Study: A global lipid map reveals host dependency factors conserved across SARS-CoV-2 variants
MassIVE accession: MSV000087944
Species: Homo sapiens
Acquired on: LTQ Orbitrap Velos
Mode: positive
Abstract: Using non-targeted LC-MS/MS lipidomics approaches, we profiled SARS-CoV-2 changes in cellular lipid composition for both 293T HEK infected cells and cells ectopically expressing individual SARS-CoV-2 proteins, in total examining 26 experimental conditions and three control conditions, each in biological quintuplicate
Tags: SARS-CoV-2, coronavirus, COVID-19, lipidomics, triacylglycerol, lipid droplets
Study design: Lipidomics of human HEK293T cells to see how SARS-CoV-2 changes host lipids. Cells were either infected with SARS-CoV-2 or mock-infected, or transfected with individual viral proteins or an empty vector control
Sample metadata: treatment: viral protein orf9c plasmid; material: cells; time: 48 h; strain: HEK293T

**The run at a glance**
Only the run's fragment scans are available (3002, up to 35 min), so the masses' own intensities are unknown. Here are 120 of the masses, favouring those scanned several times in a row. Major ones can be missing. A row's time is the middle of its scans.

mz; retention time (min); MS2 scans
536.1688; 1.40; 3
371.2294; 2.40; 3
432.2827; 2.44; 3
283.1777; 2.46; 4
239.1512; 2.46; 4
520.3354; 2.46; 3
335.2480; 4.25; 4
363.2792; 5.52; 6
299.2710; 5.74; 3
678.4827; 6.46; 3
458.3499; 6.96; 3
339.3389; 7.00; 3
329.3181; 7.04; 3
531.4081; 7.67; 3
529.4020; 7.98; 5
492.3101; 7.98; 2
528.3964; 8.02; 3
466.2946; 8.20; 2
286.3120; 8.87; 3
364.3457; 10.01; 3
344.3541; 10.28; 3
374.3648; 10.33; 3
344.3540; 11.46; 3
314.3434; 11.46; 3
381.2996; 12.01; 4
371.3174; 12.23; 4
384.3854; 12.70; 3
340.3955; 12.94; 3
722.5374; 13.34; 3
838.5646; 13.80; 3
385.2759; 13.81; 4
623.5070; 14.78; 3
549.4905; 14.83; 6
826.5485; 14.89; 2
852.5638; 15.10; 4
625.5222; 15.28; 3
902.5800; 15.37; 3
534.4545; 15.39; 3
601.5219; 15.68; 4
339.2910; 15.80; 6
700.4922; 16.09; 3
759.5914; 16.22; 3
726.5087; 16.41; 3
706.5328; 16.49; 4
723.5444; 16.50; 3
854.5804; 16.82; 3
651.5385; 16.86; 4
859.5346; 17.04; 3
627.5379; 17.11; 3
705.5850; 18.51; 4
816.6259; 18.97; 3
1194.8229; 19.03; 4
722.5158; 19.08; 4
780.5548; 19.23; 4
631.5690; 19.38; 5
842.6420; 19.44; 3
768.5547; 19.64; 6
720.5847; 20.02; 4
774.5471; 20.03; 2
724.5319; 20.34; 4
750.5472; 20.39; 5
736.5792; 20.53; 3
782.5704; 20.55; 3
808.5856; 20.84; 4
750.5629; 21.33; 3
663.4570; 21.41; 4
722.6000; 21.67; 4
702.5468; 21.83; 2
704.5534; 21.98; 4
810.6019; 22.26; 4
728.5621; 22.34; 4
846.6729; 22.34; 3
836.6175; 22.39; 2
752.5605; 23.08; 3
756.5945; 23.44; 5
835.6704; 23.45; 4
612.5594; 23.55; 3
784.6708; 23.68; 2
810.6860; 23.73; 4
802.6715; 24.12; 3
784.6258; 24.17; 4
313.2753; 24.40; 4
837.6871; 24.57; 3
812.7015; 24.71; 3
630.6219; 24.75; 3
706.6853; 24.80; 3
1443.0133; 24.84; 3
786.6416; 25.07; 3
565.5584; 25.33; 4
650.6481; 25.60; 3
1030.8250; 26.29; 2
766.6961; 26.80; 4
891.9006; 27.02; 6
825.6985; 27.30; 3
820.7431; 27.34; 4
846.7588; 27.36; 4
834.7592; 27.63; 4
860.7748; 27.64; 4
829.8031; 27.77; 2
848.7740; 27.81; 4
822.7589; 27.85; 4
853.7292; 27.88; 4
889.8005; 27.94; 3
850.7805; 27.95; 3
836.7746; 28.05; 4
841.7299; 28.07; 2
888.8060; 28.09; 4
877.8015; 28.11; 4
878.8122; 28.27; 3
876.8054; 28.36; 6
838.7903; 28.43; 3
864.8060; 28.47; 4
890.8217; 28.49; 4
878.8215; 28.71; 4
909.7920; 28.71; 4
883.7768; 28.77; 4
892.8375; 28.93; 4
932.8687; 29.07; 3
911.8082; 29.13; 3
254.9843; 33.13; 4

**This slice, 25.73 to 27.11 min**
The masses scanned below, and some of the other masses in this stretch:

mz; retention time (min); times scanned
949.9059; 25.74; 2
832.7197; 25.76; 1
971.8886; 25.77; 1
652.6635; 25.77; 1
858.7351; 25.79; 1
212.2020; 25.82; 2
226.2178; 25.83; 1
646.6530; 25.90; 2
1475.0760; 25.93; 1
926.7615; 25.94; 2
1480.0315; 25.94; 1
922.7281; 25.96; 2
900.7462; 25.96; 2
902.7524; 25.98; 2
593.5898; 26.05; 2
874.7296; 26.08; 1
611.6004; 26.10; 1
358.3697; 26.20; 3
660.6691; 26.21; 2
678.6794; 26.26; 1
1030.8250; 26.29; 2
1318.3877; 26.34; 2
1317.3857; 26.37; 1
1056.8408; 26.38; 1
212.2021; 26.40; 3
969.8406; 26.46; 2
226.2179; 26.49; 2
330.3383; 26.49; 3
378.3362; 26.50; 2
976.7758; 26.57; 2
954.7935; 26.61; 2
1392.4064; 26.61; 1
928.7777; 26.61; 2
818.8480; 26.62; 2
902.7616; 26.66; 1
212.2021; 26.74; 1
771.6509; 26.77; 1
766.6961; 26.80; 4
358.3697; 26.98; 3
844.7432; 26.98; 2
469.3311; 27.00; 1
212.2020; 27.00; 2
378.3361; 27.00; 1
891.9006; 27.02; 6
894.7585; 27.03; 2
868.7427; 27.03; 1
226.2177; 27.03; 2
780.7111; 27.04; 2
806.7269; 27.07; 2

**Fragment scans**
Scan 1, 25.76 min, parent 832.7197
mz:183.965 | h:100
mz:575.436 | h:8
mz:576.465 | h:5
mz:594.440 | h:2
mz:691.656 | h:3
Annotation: Best ion formula, uncertain: C48H99NO7P+. This scan alone may not settle the call.

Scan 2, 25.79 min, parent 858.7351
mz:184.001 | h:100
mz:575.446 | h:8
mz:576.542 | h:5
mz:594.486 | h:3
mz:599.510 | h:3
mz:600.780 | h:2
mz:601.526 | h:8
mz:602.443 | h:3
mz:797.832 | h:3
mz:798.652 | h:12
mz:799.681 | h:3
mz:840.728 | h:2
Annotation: Best ion formula, uncertain: C50H101NO7P+. This scan alone may not settle the call.

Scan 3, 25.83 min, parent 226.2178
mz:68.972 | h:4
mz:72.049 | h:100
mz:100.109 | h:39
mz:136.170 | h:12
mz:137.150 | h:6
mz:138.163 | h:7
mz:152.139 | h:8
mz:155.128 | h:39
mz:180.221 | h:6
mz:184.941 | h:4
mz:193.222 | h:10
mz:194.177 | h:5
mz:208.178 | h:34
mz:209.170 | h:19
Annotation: Best ion formula, uncertain: C14H28NO+. This scan alone may not settle the call. Some main peaks are unassigned, so the spectrum may be mixed.

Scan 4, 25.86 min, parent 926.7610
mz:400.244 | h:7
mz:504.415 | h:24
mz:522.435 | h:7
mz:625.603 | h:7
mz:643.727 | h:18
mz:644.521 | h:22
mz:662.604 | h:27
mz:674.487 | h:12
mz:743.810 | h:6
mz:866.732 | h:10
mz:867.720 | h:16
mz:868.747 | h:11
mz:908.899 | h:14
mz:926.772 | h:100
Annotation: Best ion formula, uncertain: C54H105NO8P+. This ion alone may not settle the call.

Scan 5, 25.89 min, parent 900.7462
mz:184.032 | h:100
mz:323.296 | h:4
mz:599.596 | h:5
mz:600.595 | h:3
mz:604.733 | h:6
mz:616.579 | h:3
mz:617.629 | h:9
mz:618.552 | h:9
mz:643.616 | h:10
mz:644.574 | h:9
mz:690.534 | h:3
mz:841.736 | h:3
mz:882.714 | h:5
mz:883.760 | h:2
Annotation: A weak lead: PC 44:1, C52H103NO8P, [M]+. Estimated probability 0.51.
Peak formulas, by exact mass: 323.296 C21H39O2+; 617.629 C42H81O2+

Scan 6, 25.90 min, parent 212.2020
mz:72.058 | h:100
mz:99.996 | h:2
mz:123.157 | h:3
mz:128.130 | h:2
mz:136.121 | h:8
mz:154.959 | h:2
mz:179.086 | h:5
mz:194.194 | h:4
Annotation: Best ion formula, uncertain: C13H26NO+. This scan alone may not settle the call. Estimated probability 0.84.

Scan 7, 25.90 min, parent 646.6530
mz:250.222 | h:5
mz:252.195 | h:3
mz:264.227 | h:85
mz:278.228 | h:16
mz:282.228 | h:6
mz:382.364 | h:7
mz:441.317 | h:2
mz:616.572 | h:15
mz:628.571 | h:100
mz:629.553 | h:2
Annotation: Ion formula C43H84NO2+; adduct and structure open. This scan alone may not settle the call. Some main peaks are unassigned, so the spectrum may be mixed.

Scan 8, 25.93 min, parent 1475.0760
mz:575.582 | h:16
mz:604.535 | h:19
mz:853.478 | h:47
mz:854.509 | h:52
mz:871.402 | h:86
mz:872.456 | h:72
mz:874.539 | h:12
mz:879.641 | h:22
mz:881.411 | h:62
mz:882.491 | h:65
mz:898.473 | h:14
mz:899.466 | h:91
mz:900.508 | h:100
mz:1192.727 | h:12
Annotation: Best ion formula, uncertain: C81H154NO17P2+. Some main peaks are unassigned, so the spectrum may be mixed.

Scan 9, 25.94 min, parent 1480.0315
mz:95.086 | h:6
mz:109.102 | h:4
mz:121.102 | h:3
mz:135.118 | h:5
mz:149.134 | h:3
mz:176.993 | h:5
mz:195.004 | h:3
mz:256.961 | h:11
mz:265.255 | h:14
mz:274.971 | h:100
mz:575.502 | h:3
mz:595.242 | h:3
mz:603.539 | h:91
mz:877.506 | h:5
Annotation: Ion C81H150NaO17P2+, likely [M+Na]+ of C81H150O17P2; structure open. Estimated probability 0.74. Class: Glycerophospholipids.
Peak formulas, by exact mass: 95.086 C7H11+; 135.118 C10H15+; 176.993 C3H7NaO5P+; 265.255 C18H33O+; 274.971 C3H10NaO9P2+

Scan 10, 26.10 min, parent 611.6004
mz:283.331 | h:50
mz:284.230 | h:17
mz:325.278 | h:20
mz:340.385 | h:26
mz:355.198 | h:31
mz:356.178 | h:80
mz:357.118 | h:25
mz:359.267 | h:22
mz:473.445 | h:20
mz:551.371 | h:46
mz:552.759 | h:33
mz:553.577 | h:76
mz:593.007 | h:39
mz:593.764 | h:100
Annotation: Best ion formula, uncertain: C39H79O4+. This scan alone may not settle the call. Some main peaks are unassigned, so the spectrum may be mixed.

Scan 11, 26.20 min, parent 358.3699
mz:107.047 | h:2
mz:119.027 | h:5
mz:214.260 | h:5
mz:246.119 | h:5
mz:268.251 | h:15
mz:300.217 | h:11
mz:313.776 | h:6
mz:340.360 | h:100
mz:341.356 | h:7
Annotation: Ion C22H48NO2+, likely [M+H]+ of C22H47NO2; structure open. Estimated probability 0.80.
Peak formulas, by exact mass: 340.360 C22H46NO+ loss of H2O

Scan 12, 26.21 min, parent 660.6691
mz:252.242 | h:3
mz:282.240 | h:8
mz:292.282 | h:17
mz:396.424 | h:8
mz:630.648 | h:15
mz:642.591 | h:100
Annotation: Best ion formula, uncertain: C44H86NO2+. This scan alone may not settle the call. Some main peaks are unassigned, so the spectrum may be mixed.

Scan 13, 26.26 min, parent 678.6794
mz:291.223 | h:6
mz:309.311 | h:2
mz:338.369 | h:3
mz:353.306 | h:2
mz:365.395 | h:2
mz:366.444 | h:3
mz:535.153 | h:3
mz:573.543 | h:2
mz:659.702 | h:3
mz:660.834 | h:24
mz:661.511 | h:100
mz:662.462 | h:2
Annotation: Best ion formula, uncertain: C44H88NO3+. This scan alone may not settle the call. Some main peaks are unassigned, so the spectrum may be mixed.

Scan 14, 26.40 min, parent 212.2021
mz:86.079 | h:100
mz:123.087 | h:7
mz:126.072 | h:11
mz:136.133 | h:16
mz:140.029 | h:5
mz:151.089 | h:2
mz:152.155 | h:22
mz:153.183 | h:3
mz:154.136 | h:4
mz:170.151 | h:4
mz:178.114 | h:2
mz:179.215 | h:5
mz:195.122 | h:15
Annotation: Best ion formula, uncertain: C13H26NO+. This scan alone may not settle the call. Some main peaks are unassigned, so the spectrum may be mixed.

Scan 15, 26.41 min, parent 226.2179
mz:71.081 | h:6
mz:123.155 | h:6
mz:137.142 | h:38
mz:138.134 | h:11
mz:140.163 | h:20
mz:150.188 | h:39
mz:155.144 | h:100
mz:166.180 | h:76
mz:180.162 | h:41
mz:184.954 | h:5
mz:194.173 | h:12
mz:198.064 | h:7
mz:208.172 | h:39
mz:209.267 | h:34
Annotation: Best ion formula, uncertain: C14H28NO+. Some main peaks are unassigned, so the spectrum may be mixed.

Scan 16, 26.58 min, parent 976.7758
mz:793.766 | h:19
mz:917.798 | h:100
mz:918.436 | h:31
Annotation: Best ion formula, uncertain: C56H108NNaO8P+. This scan alone may not settle the call.

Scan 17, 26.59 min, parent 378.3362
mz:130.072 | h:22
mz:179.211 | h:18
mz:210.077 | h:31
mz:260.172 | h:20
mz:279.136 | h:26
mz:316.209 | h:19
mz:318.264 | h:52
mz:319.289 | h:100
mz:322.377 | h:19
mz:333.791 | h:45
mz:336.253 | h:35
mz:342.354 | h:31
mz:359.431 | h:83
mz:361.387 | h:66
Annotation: Ion formula C22H45NNaO2+; adduct and structure open. This ion alone may not settle the call. Some main peaks are unassigned, so the spectrum may be mixed.

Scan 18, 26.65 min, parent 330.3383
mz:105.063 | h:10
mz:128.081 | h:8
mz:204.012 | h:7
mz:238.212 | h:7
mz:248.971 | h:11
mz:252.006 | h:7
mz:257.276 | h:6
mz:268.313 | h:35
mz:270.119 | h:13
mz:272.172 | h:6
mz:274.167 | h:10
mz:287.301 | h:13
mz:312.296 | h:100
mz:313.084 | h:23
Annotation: Best ion formula, uncertain: C20H44NO2+. Some main peaks are unassigned, so the spectrum may be mixed.

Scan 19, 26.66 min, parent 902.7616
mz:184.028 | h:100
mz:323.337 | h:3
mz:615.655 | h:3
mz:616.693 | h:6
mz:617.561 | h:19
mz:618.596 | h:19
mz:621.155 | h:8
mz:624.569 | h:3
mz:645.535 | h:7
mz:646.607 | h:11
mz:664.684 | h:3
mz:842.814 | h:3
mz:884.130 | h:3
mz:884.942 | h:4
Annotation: Best ion formula, uncertain: C52H105NO8P+. This scan alone may not settle the call.

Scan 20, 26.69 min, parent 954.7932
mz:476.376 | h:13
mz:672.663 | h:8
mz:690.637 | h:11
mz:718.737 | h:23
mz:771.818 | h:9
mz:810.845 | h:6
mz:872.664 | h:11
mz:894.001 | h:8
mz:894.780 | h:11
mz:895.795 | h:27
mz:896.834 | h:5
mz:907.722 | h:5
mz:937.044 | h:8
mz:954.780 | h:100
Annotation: Best ion formula, uncertain: C56H109NO8P+. This ion alone may not settle the call.

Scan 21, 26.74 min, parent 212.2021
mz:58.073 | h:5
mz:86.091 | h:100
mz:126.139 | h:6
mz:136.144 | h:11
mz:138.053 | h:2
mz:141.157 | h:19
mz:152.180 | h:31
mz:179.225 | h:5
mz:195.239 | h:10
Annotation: Best ion formula, uncertain: C13H26NO+. Some main peaks are unassigned, so the spectrum may be mixed.

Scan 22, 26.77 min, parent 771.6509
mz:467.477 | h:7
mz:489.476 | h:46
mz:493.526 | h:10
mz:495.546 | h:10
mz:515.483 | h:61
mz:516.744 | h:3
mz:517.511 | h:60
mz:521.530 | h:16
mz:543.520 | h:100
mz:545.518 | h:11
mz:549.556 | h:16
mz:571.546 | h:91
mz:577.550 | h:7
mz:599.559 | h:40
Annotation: Ion formula C47H88NaO6+; adduct and structure open. This ion alone may not settle the call.

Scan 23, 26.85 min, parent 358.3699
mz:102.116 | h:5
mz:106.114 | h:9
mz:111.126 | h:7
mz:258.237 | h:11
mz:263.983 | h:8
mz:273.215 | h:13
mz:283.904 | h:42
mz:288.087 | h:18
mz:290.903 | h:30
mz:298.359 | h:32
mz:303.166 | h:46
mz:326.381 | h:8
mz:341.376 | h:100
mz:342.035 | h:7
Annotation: Best ion formula, uncertain: C22H48NO2+. Some main peaks are unassigned, so the spectrum may be mixed.

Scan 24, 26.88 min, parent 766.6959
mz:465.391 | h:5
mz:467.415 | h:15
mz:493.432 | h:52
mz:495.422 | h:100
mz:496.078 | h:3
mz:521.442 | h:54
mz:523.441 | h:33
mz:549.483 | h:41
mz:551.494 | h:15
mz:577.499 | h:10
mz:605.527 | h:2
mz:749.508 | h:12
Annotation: Ion formula C47H92NO6+; adduct and structure open.

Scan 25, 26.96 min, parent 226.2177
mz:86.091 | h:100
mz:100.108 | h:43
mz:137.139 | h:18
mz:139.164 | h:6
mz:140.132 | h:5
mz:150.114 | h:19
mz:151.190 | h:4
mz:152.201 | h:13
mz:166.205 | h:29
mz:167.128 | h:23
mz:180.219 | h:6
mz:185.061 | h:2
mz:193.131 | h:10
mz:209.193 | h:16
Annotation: Best ion formula, uncertain: C14H28NO+. This scan alone may not settle the call. Some main peaks are unassigned, so the spectrum may be mixed.

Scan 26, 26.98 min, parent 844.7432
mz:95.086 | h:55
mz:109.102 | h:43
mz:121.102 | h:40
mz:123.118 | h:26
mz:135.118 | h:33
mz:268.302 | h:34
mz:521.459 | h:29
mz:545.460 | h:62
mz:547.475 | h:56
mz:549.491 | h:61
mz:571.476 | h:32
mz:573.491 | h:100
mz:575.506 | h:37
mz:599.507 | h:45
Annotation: Ion formula C53H98NO6+; adduct and structure open. Estimated probability 0.99.
Peak formulas, by exact mass: 95.086 C7H11+; 109.102 C8H13+; 121.102 C9H13+; 123.118 C9H15+; 135.118 C10H15+; 268.302 C18H38N+; 521.459 C33H61O4+; 545.460 C35H61O4+; 547.475 C35H63O4+; 549.491 C35H65O4+; 571.476 C37H63O4+; 573.491 C37H65O4+; 575.506 C37H67O4+; 599.507 C39H67O4+

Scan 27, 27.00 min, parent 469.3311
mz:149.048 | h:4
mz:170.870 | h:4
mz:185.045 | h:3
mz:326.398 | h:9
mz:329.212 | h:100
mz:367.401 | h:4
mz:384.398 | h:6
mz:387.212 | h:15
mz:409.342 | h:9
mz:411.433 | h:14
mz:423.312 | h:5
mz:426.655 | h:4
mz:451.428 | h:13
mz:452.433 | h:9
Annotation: Best ion formula, uncertain: C28H46NaO4+. Estimated probability 0.55.
Peak formulas, by exact mass: 329.212 C21H29O3+

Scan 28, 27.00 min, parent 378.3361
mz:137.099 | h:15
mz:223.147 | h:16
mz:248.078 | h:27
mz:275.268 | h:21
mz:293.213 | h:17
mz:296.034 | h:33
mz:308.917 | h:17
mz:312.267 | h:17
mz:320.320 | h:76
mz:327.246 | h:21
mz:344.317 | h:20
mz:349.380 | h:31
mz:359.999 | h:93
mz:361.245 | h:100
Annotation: Ion formula C22H45NNaO2+; adduct and structure open. This ion alone may not settle the call. Some main peaks are unassigned, so the spectrum may be mixed.

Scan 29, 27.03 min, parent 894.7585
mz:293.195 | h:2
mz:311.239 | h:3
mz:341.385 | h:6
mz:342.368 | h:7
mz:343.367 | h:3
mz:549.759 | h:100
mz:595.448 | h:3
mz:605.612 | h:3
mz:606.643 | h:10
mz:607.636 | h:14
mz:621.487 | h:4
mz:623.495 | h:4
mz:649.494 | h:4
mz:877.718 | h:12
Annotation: Best ion formula, uncertain: C57H100NO6+. Some main peaks are unassigned, so the spectrum may be mixed.

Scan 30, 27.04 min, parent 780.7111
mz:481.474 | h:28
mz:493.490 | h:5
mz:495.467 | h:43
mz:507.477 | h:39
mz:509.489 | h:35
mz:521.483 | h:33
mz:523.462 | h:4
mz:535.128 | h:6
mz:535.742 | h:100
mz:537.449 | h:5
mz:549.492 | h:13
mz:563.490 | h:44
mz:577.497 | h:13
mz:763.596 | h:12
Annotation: Best ion formula, uncertain: C48H94NO6+.

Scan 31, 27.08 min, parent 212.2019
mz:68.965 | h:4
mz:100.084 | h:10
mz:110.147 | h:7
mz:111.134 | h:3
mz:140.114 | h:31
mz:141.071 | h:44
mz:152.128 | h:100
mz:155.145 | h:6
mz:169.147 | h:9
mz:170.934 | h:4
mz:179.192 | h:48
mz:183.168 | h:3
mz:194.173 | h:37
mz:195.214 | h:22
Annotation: Best ion formula, uncertain: C13H26NO+. Some main peaks are unassigned, so the spectrum may be mixed.

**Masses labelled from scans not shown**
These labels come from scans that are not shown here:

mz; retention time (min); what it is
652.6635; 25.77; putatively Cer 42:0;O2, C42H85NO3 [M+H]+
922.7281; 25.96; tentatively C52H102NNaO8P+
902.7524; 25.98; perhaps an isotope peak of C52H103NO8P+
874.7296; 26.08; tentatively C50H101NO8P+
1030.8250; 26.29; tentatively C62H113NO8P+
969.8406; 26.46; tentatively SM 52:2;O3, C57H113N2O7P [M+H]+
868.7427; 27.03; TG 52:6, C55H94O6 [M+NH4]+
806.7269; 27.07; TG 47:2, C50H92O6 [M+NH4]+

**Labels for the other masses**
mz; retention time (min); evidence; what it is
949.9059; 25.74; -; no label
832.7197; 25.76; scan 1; tentatively C48H99NO7P+
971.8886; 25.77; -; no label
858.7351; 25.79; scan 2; tentatively C50H101NO7P+
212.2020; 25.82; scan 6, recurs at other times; tentatively C13H26NO+ (perhaps background, or a peak's tail)
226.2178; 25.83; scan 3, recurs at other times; tentatively C14H28NO+ (the spectrum may be mixed) (perhaps background, or a peak's tail)
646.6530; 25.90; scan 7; probably C43H84NO2+ (the spectrum may be mixed)
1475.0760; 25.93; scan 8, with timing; probably [M+NH4]+ of the molecule that gives 1480.0315 (C81H150O17P2)
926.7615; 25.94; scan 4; tentatively C54H105NO8P+
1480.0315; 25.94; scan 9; probably C81H150O17P2 [M+Na]+
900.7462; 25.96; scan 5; tentatively PC 44:1, C52H103NO8P [M]+
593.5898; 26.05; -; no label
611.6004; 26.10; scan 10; tentatively C39H79O4+ (the spectrum may be mixed)
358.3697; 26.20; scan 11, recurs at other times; probably C22H47NO2 [M+H]+ (perhaps background, or a peak's tail)
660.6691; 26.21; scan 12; tentatively C44H86NO2+ (the spectrum may be mixed)
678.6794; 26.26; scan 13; tentatively C44H88NO3+ (the spectrum may be mixed)
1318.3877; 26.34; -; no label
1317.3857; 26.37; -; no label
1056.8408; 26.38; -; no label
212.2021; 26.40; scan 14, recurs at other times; tentatively C13H26NO+ (the spectrum may be mixed) (perhaps background, or a peak's tail)
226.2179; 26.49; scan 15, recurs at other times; tentatively C14H28NO+ (the spectrum may be mixed) (perhaps background, or a peak's tail)
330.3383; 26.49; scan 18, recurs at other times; tentatively C20H44NO2+ (the spectrum may be mixed) (perhaps background, or a peak's tail)
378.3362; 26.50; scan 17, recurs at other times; probably C22H45NNaO2+ (the spectrum may be mixed) (perhaps background, or a peak's tail)
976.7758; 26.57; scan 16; tentatively C56H108NNaO8P+
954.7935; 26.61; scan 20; tentatively C56H109NO8P+
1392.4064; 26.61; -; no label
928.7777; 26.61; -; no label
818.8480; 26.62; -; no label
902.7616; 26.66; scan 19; tentatively C52H105NO8P+
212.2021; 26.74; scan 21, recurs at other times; tentatively C13H26NO+ (the spectrum may be mixed) (perhaps background, or a peak's tail)
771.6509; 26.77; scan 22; probably C47H88NaO6+
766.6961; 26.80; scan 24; probably C47H92NO6+
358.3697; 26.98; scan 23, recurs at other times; tentatively C22H48NO2+ (the spectrum may be mixed) (perhaps background, or a peak's tail)
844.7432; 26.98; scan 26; C53H98NO6+
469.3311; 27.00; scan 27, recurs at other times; tentatively C28H46NaO4+ (perhaps background, or a peak's tail)
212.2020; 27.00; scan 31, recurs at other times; tentatively C13H26NO+ (the spectrum may be mixed) (perhaps background, or a peak's tail)
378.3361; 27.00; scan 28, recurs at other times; probably C22H45NNaO2+ (the spectrum may be mixed) (perhaps background, or a peak's tail)
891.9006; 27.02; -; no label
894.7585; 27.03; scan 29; tentatively C57H100NO6+ (the spectrum may be mixed)
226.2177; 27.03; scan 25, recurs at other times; tentatively C14H28NO+ (the spectrum may be mixed) (perhaps background, or a peak's tail)
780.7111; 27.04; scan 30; tentatively C48H94NO6+

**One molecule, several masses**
- At 25.94 min, 2 masses probably come from one molecule, C81H150O17P2: 1480.0315 [M+Na]+ and 1475.0760 [M+NH4]+.